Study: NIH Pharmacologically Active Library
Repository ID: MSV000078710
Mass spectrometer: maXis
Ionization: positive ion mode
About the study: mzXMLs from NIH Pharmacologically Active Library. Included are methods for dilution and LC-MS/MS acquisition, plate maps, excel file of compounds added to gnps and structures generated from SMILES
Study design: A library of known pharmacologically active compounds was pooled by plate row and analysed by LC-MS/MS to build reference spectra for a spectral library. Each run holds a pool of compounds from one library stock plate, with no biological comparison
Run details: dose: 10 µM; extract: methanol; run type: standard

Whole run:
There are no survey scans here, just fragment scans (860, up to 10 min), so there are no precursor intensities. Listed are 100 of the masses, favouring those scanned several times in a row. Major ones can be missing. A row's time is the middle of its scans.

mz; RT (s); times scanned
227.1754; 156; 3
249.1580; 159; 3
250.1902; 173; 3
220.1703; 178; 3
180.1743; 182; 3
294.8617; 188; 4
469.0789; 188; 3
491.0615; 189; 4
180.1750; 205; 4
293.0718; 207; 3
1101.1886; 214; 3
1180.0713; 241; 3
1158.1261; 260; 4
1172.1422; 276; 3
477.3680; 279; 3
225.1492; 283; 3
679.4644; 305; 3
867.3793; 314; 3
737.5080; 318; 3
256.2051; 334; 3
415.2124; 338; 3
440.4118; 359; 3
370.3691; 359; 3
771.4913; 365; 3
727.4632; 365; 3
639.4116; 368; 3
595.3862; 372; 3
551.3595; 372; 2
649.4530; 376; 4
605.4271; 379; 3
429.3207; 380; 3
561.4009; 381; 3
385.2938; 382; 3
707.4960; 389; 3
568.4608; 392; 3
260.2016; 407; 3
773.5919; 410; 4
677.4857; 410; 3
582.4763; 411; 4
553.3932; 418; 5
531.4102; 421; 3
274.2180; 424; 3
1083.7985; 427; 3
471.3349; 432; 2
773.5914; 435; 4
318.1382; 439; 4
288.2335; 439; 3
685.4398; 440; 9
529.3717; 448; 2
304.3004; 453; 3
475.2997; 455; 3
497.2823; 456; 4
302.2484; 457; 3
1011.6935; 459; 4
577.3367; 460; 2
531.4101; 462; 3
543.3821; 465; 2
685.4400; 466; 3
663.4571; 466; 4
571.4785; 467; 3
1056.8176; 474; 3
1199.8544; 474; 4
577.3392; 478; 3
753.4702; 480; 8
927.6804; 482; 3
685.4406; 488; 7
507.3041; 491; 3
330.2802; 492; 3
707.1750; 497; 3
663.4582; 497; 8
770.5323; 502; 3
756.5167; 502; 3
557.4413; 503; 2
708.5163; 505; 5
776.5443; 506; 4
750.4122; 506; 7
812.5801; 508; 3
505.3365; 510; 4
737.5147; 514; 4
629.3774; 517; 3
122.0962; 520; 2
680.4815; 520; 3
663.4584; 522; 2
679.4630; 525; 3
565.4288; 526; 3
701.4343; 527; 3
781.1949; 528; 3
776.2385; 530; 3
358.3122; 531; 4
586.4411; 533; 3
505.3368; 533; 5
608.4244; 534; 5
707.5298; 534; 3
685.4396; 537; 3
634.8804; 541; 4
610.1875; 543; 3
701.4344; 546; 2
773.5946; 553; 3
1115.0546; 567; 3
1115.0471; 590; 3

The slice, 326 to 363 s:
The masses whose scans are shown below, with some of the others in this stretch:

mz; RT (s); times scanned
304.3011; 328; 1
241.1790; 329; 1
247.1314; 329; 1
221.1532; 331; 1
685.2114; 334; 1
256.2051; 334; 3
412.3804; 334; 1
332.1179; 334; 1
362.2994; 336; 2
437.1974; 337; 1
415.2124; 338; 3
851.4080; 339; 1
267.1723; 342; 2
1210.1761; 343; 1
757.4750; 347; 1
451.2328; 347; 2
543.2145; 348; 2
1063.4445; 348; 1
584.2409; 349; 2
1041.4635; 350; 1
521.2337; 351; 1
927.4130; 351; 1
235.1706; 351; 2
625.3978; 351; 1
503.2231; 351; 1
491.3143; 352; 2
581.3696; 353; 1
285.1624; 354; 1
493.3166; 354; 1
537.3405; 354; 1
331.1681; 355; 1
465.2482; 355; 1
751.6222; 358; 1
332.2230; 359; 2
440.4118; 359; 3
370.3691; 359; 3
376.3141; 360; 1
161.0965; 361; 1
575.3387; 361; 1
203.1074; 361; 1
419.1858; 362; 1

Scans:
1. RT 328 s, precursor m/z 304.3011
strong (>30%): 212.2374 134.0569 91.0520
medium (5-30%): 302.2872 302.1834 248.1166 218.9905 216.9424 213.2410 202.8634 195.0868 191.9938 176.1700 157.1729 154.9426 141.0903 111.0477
Composition C21H38N+; not identified further. Much of the strong signal is not assigned to this ion.

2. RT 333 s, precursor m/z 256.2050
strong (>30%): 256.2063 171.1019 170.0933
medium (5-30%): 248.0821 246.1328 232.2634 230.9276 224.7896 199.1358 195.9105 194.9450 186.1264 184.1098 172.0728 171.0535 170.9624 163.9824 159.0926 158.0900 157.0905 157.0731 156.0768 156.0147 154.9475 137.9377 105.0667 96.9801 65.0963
Best ion formula, uncertain: C18H26N+. Much of the strong signal is not assigned to this ion.

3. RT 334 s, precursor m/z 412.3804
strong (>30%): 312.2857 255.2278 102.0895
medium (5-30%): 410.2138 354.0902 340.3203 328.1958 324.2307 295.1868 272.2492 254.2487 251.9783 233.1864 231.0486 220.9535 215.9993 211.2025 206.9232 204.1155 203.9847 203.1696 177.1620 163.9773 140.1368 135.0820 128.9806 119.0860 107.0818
Best ion formula, uncertain: C25H50NO3+. This scan alone may not settle the call. Much of the strong signal is not assigned to this ion.

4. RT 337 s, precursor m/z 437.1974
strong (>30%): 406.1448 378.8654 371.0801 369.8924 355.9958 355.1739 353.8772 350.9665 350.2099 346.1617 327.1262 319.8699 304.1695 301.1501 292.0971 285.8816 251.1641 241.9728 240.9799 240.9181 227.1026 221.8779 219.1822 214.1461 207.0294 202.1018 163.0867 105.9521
Best ion formula, uncertain: C24H30NaO6+. This ion alone may not settle the call. Much of the strong signal is not assigned to this ion.

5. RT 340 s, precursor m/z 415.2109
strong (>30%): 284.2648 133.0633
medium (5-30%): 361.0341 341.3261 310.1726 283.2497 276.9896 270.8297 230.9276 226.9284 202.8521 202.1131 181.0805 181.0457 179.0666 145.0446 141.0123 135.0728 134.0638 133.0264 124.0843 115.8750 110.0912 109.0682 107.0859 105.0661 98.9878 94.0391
Best ion formula, uncertain: C24H31O6+. This scan alone may not settle the call. Much of the strong signal is not assigned to this ion.

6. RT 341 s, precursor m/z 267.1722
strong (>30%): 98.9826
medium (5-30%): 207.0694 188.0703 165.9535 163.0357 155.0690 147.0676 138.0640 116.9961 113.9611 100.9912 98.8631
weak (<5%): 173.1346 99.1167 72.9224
Likely formula C12H27O4P ([M+H]+, ion C12H28O4P+). Class: Organic phosphoric acids and derivatives.
Annotated peaks:
  98.9826: H4O4P+
Candidates for C12H27O4P [M+H]+, with the chance of each:
  Tributyl phosphate, CCCCOP(=O)(OCCCC)OCCCC (0.11)
  none of these (0.89)

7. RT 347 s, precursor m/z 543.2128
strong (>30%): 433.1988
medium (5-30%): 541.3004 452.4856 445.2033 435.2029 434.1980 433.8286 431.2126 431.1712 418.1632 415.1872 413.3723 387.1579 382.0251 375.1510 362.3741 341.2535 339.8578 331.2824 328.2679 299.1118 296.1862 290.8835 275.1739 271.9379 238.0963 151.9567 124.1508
Best ion formula, uncertain: C28H37ClNaO7+. This ion alone may not settle the call.

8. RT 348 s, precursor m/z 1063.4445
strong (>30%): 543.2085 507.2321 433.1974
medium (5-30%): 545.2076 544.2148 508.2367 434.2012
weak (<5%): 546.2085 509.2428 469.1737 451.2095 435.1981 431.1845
Likely Beclomethasone dipropionate, CCC(=O)OCC(=O)C1(OC(=O)CC)C(C)CC2C3CCC4=CC(=O)C=CC4(C)C3(Cl)C(O)CC21C or a close isomer (C28H37ClO7, [2M+Na]+). Class: Steroids and steroid derivatives. This ion alone may not settle the call.

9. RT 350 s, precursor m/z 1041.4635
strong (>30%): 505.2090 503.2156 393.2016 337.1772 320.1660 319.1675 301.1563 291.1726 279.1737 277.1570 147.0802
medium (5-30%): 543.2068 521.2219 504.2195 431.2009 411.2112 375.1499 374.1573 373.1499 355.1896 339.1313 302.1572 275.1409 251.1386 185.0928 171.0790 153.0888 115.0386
Comes out with scan 8, and the two masses fit one molecule, C28H37ClO7, as [2M+Na]+ there and [2M+H]+ here. [2M+H]+ of C28H37ClO7; a weak lead is Beclomethasone dipropionate, CCC(=O)OCC(=O)C1(OC(=O)CC)C(C)CC2C3CCC4=CC(=O)C=CC4(C)C3(Cl)C(O)CC21C or something close to it. This ion alone may not settle the call.
Annotated peaks:
  115.0386: C5H7O3+
  147.0802: C10H11O+
  153.0888: C9H13O2+
  171.0790: C12H11O+
  251.1386: C12H24ClO3+

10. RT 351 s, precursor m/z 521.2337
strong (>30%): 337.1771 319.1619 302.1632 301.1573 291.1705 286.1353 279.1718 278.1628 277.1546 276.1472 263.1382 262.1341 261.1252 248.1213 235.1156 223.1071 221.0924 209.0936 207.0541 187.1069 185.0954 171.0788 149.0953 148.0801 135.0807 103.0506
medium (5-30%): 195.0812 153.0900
Comes out with scan 8, and together they fit one molecule, C28H37ClO7, as [2M+Na]+ there and [M+H]+ here. Likely Beclomethasone dipropionate, CCC(=O)OCC(=O)C1(OC(=O)CC)C(C)CC2C3CCC4=CC(=O)C=CC4(C)C3(Cl)C(O)CC21C or a close isomer (C28H37ClO7, [M+H]+). Class: Steroids and steroid derivatives.
Annotated peaks:
  135.0807: C9H11O+
  149.0953: C10H13O+
  153.0900: C9H13O2+
  171.0788: C12H11O+
  185.0954: C13H13O+
  195.0812: C14H11O+
  207.0541: C12H12ClO+
  221.0924: C10H18ClO3+
  223.1071: C10H20ClO3+
  235.1156: C10H19O6+
  263.1382: C13H24ClO3+
  301.1573: C16H26ClO3+

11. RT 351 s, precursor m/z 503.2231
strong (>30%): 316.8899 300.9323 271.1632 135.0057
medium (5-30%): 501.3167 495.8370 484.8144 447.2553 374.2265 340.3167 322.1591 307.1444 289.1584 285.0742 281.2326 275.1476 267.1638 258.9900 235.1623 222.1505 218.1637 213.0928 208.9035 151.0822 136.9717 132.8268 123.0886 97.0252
Elutes with scan 8, and the two masses fit one molecule, C28H37ClO7, as [2M+Na]+ there and [M+H-H2O]+ here. That would make the ion C28H36ClO6+.

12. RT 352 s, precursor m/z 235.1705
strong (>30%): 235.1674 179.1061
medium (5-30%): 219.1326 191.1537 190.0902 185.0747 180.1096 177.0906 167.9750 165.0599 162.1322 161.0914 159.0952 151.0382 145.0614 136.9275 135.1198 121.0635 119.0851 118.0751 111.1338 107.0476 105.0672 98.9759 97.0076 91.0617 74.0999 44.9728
Best ion formula, uncertain: C15H23O2+.
Annotated peaks:
  107.0476: C7H7O+
  119.0851: C9H11+
  121.0635: C8H9O+
  177.0906: C11H13O2+
  179.1061: C11H15O2+
  235.1674: precursor
Candidates for C15H22O2 [M+H]+, with the chance of each:
  Petasol, C=C(C)C1CC2(C)C(=CC1=O)CCC(O)C2C (0.14)
  CCC1=CC2C(=CC(=O)OC(C)(C)C)CC2C1 (0.04)
  none of these (0.82)

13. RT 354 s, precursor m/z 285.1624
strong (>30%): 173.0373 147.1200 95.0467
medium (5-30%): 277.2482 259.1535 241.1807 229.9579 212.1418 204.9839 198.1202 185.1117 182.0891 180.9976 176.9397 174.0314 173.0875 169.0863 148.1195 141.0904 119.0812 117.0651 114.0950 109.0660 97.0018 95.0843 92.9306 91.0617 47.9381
Composition C15H26O3P+; not identified further. This scan alone may not settle the call. Much of the strong signal is not assigned to this ion.

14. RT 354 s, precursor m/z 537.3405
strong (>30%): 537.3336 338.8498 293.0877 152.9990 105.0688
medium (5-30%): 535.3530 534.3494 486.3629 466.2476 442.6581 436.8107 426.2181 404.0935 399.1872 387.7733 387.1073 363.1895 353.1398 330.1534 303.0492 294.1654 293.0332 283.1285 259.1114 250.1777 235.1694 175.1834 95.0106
Best ion formula, uncertain: C28H50NaO8+. This scan alone may not settle the call. Much of the strong signal is not assigned to this ion.

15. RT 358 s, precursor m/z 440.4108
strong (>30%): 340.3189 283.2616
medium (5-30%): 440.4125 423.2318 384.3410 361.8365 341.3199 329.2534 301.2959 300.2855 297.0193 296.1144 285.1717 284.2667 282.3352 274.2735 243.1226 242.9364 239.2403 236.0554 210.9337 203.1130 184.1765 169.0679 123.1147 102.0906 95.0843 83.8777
Likely formula C27H53NO3 ([M+H]+, ion C27H54NO3+). Class: Fatty Acyls.
Annotated peaks:
  95.0843: C7H11+
  102.0906: C5H12NO+
  123.1147: C9H15+
  274.2735: C16H36NO2+
  283.2616: C18H35O2+
  300.2855: C18H38NO2+
  340.3189: C21H42NO2+
  440.4125: precursor
Candidates for C27H53NO3 [M+H]+, with the chance of each:
  CCCCCCCCCCCCCCCC(=O)OCCN1C(C)(C)CC(O)CC1(C)C (in silico) (0.21)
  none of these (0.79)

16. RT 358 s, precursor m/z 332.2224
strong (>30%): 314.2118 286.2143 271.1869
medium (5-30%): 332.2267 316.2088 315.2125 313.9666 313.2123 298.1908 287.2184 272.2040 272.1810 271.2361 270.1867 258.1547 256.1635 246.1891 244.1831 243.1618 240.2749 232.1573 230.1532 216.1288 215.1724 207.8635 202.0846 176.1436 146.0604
Best ion formula, uncertain: C20H30NO3+.
Annotated peaks:
  146.0604: C9H8NO+
  176.1436: C12H18N+
  202.0846: C12H12NO2+
  230.1532: C15H20NO+
  270.1867: C18H24NO+
  286.2143: C19H28NO+
  314.2118: C20H28NO2+

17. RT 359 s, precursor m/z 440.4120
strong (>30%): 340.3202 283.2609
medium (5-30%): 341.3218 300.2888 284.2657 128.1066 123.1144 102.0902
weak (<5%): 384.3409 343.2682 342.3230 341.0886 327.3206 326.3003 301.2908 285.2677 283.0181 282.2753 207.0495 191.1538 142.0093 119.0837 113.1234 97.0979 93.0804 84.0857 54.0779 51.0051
Likely formula C27H53NO3 ([M+H]+, ion C27H54NO3+).
Annotated peaks:
  102.0902: C5H12NO+
  128.1066: C7H14NO+
  282.2753: C18H36NO+
  283.2609: C18H35O2+
  300.2888: C18H38NO2+
  340.3202: C21H42NO2+
Candidates for C27H53NO3 [M+H]+, with the chance of each:
  CCCCCCCCCCCCCCCC(=O)OCCN1C(C)(C)CC(O)CC1(C)C (in silico) (0.20)
  none of these (0.80)

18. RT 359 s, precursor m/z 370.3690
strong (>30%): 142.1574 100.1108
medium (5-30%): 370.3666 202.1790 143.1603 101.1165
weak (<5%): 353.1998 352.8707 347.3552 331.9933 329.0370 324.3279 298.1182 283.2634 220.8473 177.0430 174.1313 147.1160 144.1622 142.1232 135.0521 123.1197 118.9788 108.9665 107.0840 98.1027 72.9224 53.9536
Likely formula C23H47NO2 ([M+H]+, ion C23H48NO2+).
Annotated peaks:
  100.1108: C6H14N+
  107.0840: C8H11+
  142.1232: C8H16NO+
  142.1574: C9H20N+
  147.1160: C11H15+
  202.1790: C11H24NO2+
  324.3279: C21H42NO+
  370.3666: precursor
Candidates for C23H47NO2 [M+H]+, with the chance of each:
  CCCCCCCCCCCCOC(=O)CCN(CCCC)CCCC (in silico) (0.15)
  none of these (0.85)

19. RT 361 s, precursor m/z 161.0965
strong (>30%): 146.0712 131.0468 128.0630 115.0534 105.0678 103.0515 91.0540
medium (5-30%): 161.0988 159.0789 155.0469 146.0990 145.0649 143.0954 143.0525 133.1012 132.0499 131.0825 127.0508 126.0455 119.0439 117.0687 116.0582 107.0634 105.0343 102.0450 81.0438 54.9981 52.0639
Best ion formula, uncertain: C11H13O+.

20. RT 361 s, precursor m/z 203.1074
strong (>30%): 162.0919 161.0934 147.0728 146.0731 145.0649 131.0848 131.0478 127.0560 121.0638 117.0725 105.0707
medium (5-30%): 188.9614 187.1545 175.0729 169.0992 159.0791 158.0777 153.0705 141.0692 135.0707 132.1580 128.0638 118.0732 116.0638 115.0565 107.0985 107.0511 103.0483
Best ion formula, uncertain: C13H15O2+. Much of the strong signal is not assigned to this ion.

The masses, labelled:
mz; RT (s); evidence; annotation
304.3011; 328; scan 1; probably C21H38N+ (the spectrum may be mixed)
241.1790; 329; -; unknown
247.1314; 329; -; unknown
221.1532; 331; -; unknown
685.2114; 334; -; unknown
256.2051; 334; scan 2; tentatively C18H26N+ (the spectrum may be mixed)
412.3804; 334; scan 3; tentatively C25H50NO3+ (the spectrum may be mixed)
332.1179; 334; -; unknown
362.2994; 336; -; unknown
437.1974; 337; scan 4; tentatively C24H30NaO6+ (the spectrum may be mixed)
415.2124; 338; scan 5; tentatively C24H31O6+ (the spectrum may be mixed)
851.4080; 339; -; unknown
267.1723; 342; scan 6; probably C12H27O4P [M+H]+
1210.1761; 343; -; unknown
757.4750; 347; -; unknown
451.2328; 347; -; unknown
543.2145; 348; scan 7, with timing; probably [M+Na]+ of the molecule that gives 521.2337 (likely Beclomethasone dipropionate or an isomer)
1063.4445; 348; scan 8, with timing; probably [2M+Na]+ of the molecule that gives 521.2337 (likely Beclomethasone dipropionate or an isomer)
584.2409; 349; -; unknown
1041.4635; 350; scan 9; tentatively Beclomethasone dipropionate or an isomer, C28H37ClO7 [2M+H]+
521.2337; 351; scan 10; likely Beclomethasone dipropionate or an isomer, C28H37ClO7 [M+H]+
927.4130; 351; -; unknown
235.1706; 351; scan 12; tentatively C15H23O2+
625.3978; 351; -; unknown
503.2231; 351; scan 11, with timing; probably [M+H-H2O]+ of the molecule that gives 1041.4635 (tentatively Beclomethasone dipropionate or an isomer)
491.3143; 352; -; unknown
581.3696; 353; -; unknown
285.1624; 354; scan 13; probably C15H26O3P+ (the spectrum may be mixed)
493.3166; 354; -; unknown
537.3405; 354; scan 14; tentatively C28H50NaO8+ (the spectrum may be mixed)
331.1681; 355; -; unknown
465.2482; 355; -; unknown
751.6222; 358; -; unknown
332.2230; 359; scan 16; tentatively C20H30NO3+
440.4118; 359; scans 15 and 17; probably C27H53NO3 [M+H]+
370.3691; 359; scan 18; probably C23H47NO2 [M+H]+
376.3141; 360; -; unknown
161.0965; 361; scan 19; tentatively C11H13O+
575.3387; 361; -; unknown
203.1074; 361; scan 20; tentatively C13H15O2+ (the spectrum may be mixed)
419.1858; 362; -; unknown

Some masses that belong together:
- At 350 s, 2 masses probably come from one molecule, tentatively Beclomethasone dipropionate or an isomer (C28H37ClO7): 1041.4635 [2M+H]+ and 503.2231 [M+H-H2O]+.
- At 351 s, 3 masses probably come from one molecule, likely Beclomethasone dipropionate or an isomer (C28H37ClO7): 521.2337 [M+H]+, 543.2145 [M+Na]+ and 1063.4445 [2M+Na]+.